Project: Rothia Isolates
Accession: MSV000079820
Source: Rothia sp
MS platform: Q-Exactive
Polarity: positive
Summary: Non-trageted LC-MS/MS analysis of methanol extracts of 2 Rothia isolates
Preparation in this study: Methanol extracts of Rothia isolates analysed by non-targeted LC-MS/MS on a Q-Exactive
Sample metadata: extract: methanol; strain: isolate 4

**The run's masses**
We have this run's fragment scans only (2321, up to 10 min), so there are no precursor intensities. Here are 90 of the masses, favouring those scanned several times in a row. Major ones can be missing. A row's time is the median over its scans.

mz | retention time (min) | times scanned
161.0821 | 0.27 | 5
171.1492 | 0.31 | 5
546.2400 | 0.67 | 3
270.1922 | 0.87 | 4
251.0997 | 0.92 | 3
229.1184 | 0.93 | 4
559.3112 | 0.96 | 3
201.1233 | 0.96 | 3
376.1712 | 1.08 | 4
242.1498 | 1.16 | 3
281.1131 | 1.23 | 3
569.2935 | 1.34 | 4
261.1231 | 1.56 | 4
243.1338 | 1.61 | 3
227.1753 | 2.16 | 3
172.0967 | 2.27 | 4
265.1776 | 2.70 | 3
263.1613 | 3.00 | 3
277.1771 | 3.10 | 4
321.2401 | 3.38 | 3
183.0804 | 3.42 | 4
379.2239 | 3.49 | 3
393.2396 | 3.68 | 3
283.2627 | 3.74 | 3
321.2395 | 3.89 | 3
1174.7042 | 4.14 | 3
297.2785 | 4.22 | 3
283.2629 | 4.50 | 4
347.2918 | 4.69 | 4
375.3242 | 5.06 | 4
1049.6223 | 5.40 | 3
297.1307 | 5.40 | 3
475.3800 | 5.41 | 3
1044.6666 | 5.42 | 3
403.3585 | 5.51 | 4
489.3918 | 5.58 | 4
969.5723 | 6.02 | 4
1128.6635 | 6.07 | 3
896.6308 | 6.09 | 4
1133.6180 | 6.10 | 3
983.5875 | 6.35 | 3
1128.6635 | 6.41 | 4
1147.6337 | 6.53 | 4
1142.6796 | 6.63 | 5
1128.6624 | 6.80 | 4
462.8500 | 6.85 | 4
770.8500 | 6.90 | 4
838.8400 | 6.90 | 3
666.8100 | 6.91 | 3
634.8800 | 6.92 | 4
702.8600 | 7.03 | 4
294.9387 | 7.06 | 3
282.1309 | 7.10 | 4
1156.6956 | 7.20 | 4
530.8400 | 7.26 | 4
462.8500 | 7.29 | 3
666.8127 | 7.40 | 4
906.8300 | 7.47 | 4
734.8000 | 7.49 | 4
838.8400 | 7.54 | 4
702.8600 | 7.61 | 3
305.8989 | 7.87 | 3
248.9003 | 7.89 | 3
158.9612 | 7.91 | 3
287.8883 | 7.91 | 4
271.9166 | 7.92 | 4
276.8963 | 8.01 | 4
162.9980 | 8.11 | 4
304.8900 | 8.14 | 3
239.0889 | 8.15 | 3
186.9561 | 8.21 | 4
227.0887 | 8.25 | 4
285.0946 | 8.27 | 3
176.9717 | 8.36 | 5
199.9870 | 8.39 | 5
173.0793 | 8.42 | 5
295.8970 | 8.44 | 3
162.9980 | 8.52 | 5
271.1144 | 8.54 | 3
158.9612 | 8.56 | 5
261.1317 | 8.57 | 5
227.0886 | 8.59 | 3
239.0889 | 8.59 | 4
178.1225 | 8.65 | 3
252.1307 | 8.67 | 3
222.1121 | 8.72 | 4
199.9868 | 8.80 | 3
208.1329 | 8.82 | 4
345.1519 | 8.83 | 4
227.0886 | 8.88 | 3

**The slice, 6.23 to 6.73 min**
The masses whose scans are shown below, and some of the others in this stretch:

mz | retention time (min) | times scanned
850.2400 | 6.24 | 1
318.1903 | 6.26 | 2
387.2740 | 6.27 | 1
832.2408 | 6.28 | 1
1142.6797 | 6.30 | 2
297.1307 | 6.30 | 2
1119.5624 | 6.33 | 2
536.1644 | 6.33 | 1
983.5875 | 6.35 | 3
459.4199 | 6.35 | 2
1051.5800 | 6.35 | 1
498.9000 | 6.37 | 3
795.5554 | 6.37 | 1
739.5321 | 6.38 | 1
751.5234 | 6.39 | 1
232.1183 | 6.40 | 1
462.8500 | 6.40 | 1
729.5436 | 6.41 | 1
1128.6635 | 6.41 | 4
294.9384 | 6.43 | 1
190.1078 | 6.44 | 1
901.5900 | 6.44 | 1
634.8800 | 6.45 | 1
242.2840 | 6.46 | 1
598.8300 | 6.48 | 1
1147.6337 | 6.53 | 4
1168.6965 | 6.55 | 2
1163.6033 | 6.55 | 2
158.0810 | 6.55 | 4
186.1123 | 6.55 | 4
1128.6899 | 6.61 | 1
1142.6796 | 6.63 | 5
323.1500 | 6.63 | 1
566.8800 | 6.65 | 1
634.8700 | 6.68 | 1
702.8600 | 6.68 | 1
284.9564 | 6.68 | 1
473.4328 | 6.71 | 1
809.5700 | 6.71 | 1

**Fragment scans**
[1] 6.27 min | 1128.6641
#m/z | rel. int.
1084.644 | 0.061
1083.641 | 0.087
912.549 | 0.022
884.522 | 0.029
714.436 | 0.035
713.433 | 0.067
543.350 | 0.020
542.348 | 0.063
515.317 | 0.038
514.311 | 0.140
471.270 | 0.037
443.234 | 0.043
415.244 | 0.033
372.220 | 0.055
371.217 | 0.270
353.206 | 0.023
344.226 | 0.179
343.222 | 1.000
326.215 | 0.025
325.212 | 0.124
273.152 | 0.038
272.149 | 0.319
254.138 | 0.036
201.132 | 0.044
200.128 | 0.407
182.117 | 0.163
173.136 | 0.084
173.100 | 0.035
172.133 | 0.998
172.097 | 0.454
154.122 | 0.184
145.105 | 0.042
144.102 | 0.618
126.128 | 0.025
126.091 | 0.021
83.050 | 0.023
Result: valinomycin, C54H90N6O18, [M+NH4]+, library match (level 2). SMILES C1(C)OC(=O)C(C(C)C)NC(=O)C(C(C)C)OC(=O)C(C(C)C)NC(=O)C(C)OC(=O)C(C(C)C)NC(=O)C(C(C)C)OC(=O)C(C(C)C)NC(=O)C(C)OC(=O)C(C(C)C)NC(=O)C(C(C)C)OC(=O)C(C(C)C)NC1=O. Belongs to Organic acids and derivatives / Peptidomimetics.
Peak formulas, by exact mass: m/z 1083.641 C53H91N6O17+ loss of CH3NO | m/z 714.436 C32H64N3O14+ | m/z 371.217 C18H31N2O6+ | m/z 353.206 C18H29N2O5+ | m/z 343.222 C17H31N2O5+ | m/z 325.212 C17H29N2O4+ | m/z 272.149 C13H22NO5+ | m/z 254.138 C13H20NO4+ | m/z 200.128 C10H18NO3+ | m/z 182.117 C10H16NO2+ | m/z 172.133 C9H18NO2+ | m/z 172.097 C8H14NO3+ | m/z 154.122 C9H16NO+ | m/z 144.102 C7H14NO2+ | m/z 126.128 C8H16N+

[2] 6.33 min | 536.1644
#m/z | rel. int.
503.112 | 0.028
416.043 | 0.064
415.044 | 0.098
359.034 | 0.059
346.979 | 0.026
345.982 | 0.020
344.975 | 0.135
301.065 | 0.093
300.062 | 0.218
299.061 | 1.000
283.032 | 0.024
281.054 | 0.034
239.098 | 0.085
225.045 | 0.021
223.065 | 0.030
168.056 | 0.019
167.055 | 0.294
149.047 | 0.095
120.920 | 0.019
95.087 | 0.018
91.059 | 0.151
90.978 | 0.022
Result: Reads as siloxane background ion.

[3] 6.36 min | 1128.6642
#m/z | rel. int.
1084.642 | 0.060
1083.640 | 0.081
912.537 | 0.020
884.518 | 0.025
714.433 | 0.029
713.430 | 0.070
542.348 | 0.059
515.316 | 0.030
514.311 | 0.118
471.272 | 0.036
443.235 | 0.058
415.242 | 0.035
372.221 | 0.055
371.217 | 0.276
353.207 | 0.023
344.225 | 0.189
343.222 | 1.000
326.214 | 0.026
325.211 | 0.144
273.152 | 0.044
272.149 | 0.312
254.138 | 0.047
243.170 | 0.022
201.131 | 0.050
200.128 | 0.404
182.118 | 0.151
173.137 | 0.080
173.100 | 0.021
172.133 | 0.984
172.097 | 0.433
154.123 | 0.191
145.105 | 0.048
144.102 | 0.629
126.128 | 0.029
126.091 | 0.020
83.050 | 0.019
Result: Putatively valinomycin (C54H90N6O18, [M+NH4]+): CC1OC(=O)C(C(C)C)NC(=O)C(C(C)C)OC(=O)C(C(C)C)NC(=O)C(C)OC(=O)C(C(C)C)NC(=O)C(C(C)C)OC(=O)C(C(C)C)NC(=O)C(C)OC(=O)C(C(C)C)NC(=O)C(C(C)C)OC(=O)C(C(C)C)NC1=O. Belongs to Organic acids and derivatives > Peptidomimetics.
Peak formulas, by exact mass: m/z 1084.642 C52H90N7O17+ loss of C2H4O | m/z 1083.640 C53H91N6O17+ loss of CH3NO | m/z 371.217 C18H31N2O6+ | m/z 343.222 C17H31N2O5+ | m/z 325.211 C17H29N2O4+ | m/z 272.149 C13H22NO5+ | m/z 254.138 C13H20NO4+ | m/z 243.170 C12H23N2O3+ | m/z 200.128 C10H18NO3+ | m/z 182.118 C10H16NO2+ | m/z 172.133 C9H18NO2+ | m/z 172.097 C8H14NO3+ | m/z 154.123 C9H16NO+ | m/z 144.102 C7H14NO2+ | m/z 126.128 C8H16N+

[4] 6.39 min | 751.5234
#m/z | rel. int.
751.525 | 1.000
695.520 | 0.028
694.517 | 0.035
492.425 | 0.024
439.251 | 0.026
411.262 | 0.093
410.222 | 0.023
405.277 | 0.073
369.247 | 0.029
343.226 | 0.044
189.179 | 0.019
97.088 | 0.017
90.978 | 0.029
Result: Formula candidates: C38H76N2O10P+, score 0.21.

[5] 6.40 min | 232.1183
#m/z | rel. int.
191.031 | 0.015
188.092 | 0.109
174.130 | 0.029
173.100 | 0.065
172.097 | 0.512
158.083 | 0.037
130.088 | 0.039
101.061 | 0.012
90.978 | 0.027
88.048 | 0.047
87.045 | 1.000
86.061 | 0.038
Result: Ion C10H18NO5+, likely [M+H]+ of C10H17NO5; structure open. Class: Carboxylic acids and derivatives.
Ranked candidates for C10H17NO5 [M+H]+: 2-[acetyl(2-acetyloxyethyl)amino]ethyl acetate, CC(=O)OCCN(CCOC(C)=O)C(C)=O, p=48% | not listed, p=52%
Peak formulas, by exact mass: m/z 188.092 C8H14NO4+ loss of C2H4O | m/z 172.097 C8H14NO3+ loss of C2H4O2 | m/z 87.045 C4H7O2+

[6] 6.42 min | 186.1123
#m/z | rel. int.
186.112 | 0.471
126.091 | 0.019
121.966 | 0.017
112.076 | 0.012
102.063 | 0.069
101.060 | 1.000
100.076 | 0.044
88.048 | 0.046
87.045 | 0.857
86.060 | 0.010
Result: The ion is C9H16NO3+.
Peak formulas, by exact mass: m/z 186.112 C9H16NO3+ (precursor) | m/z 101.060 C5H9O2+ loss of C4H7NO | m/z 100.076 C5H10NO+ loss of C4H6O2 | m/z 87.045 C4H7O2+ loss of C5H9NO

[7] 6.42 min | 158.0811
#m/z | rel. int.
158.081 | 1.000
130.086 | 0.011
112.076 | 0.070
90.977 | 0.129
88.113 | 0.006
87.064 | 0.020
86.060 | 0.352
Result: The ion is C7H12NO3+.
Peak formulas, by exact mass: m/z 158.081 C7H12NO3+ (precursor) | m/z 112.076 C6H10NO+ loss of CH2O2 | m/z 86.060 C4H8NO+ loss of C3H4O2

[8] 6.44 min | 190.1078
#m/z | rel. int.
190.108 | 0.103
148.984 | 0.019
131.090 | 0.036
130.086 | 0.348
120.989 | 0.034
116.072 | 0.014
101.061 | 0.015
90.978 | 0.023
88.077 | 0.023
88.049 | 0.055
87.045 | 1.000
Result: The ion is C8H16NO4+. Class: Carboxylic acids and derivatives.
Peak formulas, by exact mass: m/z 190.108 C8H16NO4+ (precursor) | m/z 130.086 C6H12NO2+ loss of C2H4O2 | m/z 87.045 C4H7O2+

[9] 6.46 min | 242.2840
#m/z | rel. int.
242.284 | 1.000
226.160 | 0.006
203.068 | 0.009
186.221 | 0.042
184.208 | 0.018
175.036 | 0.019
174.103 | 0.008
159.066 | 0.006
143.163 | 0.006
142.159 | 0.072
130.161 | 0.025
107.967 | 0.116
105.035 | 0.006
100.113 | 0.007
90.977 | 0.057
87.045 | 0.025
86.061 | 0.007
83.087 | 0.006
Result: The ion is C16H36N+.

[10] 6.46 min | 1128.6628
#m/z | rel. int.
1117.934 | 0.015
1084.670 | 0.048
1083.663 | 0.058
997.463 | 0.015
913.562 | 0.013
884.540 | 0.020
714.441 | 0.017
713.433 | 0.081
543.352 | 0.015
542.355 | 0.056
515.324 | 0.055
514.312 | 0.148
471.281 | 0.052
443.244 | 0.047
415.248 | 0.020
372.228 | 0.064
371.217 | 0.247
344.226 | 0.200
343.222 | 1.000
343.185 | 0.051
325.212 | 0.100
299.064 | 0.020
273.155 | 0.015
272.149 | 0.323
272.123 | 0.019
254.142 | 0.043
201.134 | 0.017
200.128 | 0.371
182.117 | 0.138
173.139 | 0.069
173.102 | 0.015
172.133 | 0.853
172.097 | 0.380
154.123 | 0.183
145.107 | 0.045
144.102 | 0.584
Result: Formula C54H90N6O18, ion [M+NH4]+. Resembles valinomycin (CC1OC(=O)C(C(C)C)NC(=O)C(C(C)C)OC(=O)C(C(C)C)NC(=O)C(C)OC(=O)C(C(C)C)NC(=O)C(C(C)C)OC(=O)C(C(C)C)NC(=O)C(C)OC(=O)C(C(C)C)NC(=O)C(C(C)C)OC(=O)C(C(C)C)NC1=O) but not peak for peak; possibly an isomer. Belongs to Organic acids and derivatives > Peptidomimetics.
Peak formulas, by exact mass: m/z 372.228 C21H30N3O3+ | m/z 371.217 C18H31N2O6+ | m/z 343.222 C17H31N2O5+ | m/z 325.212 C17H29N2O4+ | m/z 272.149 C13H22NO5+ | m/z 200.128 C10H18NO3+ | m/z 182.117 C10H16NO2+ | m/z 172.133 C9H18NO2+ | m/z 172.097 C8H14NO3+ | m/z 154.123 C9H16NO+ | m/z 144.102 C7H14NO2+

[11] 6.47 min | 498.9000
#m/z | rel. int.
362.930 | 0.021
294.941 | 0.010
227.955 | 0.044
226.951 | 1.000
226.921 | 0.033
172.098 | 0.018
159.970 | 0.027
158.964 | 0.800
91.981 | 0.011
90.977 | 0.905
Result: Reads as salt cluster ion.

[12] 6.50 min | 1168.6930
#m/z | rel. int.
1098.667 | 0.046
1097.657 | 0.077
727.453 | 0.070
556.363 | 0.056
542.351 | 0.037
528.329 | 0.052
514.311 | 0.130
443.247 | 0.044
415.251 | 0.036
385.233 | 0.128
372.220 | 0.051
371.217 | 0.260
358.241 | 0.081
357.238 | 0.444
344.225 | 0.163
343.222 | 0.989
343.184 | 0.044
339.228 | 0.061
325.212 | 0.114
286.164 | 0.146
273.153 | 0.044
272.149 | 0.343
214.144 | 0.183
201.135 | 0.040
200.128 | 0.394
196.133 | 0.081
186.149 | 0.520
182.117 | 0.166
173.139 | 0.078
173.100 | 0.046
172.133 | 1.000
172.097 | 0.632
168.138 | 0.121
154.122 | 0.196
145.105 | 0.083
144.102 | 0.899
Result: Fragments with one fitting formula: 172.097 C8H14NO3+, 168.138 C10H18NO+, 154.122 C9H16NO+, 144.102 C7H14NO2+.

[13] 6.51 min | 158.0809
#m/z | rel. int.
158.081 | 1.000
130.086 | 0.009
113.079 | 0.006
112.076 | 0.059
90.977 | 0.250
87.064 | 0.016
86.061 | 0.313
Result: The ion is C7H12NO3+.
Peak formulas, by exact mass: m/z 158.081 C7H12NO3+ (precursor) | m/z 112.076 C6H10NO+ loss of CH2O2 | m/z 86.061 C4H8NO+ loss of C3H4O2

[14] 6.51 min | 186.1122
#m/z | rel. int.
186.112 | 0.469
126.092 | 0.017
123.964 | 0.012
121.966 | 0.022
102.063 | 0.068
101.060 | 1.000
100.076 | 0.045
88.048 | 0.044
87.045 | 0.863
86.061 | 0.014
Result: The ion is C9H16NO3+.
Peak formulas, by exact mass: m/z 186.112 C9H16NO3+ (precursor) | m/z 101.060 C5H9O2+ loss of C4H7NO | m/z 100.076 C5H10NO+ loss of C4H6O2 | m/z 87.045 C4H7O2+ loss of C5H9NO

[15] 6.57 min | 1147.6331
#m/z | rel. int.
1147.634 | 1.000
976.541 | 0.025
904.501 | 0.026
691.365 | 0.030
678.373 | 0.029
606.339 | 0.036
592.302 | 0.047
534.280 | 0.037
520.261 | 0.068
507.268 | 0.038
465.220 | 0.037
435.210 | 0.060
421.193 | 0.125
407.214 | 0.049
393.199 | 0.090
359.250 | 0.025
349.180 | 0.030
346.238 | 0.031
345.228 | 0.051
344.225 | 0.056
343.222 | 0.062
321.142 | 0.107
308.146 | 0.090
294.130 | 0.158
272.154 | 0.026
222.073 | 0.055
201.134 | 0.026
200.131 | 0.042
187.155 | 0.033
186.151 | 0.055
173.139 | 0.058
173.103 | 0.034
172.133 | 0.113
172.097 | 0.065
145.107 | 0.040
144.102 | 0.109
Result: Ion C55H92N6NaO18+, likely [M+Na]+ of C55H92N6O18; structure open. Class: Peptidomimetics.
Peak formulas, by exact mass: m/z 1147.634 C55H92N6NaO18+ (precursor) | m/z 346.238 C21H32NO3+ | m/z 344.225 C24H28N2+• | m/z 222.073 C9H13NNaO4+ | m/z 201.134 C8H17N4O2+ | m/z 200.131 C13H16N2+• | m/z 187.155 C8H19N4O+ | m/z 173.139 C7H17N4O+ | m/z 173.103 C6H13N4O2+ | m/z 172.133 C9H18NO2+ | m/z 172.097 C8H14NO3+ | m/z 144.102 C7H14NO2+

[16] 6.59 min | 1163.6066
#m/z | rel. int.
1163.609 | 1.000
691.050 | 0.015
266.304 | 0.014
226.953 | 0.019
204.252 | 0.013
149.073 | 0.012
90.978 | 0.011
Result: Elutes with scan 15, and together they fit one molecule, C55H92N6O18, as [M+Na]+ there and [M+K]+ here. That would make the ion C55H92KN6O18+.

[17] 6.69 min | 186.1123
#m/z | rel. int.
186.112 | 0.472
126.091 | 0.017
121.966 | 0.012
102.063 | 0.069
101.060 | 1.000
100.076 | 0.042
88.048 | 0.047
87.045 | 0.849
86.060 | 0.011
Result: The ion is C9H16NO3+.
Peak formulas, by exact mass: m/z 186.112 C9H16NO3+ (precursor) | m/z 101.060 C5H9O2+ loss of C4H7NO | m/z 100.076 C5H10NO+ loss of C4H6O2 | m/z 87.045 C4H7O2+ loss of C5H9NO

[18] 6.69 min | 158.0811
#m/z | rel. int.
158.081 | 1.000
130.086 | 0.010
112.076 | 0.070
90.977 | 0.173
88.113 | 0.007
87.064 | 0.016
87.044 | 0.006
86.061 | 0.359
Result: The ion is C7H12NO3+.
Peak formulas, by exact mass: m/z 158.081 C7H12NO3+ (precursor) | m/z 112.076 C6H10NO+ loss of CH2O2 | m/z 86.061 C4H8NO+ loss of C3H4O2

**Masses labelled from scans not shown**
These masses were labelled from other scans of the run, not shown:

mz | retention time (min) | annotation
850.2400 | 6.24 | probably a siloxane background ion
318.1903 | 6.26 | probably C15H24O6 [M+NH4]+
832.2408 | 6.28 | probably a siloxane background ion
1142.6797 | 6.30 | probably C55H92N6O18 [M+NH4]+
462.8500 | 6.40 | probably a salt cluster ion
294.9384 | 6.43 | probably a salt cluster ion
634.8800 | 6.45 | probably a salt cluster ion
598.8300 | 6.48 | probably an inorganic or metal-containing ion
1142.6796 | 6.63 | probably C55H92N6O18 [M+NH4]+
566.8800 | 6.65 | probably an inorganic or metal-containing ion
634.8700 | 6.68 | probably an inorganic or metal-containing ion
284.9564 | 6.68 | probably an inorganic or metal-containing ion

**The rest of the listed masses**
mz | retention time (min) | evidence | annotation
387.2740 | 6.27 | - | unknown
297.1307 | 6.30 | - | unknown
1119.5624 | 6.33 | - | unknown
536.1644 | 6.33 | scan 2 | probably a siloxane background ion
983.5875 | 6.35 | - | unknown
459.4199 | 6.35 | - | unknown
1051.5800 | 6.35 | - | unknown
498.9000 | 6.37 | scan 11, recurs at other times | probably a salt cluster ion (perhaps background, or a peak's tail)
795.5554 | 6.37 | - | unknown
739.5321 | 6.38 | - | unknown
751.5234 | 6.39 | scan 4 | unknown
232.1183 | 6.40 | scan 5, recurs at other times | probably C10H17NO5 [M+H]+ (perhaps background, or a peak's tail)
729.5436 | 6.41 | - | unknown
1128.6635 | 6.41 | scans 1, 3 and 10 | putatively valinomycin, C54H90N6O18 [M+NH4]+
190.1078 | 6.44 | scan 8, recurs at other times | C8H16NO4+ (perhaps background, or a peak's tail)
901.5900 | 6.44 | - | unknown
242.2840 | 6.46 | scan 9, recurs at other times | probably C16H36N+ (perhaps background, or a peak's tail)
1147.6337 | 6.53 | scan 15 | probably C55H92N6O18 [M+Na]+
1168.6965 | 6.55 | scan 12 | unknown
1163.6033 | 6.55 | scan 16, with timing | probably [M+K]+ of the molecule that gives 1147.6337 (C55H92N6O18)
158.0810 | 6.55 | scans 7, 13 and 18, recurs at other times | C7H12NO3+ (perhaps background, or a peak's tail)
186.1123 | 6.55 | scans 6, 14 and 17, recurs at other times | C9H16NO3+ (perhaps background, or a peak's tail)
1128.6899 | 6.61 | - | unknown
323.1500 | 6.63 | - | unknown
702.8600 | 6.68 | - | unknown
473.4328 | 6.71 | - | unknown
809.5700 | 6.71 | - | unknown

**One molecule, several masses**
- At 6.53 min, 2 masses probably come from one molecule, C55H92N6O18: 1147.6337 [M+Na]+ and 1163.6033 [M+K]+.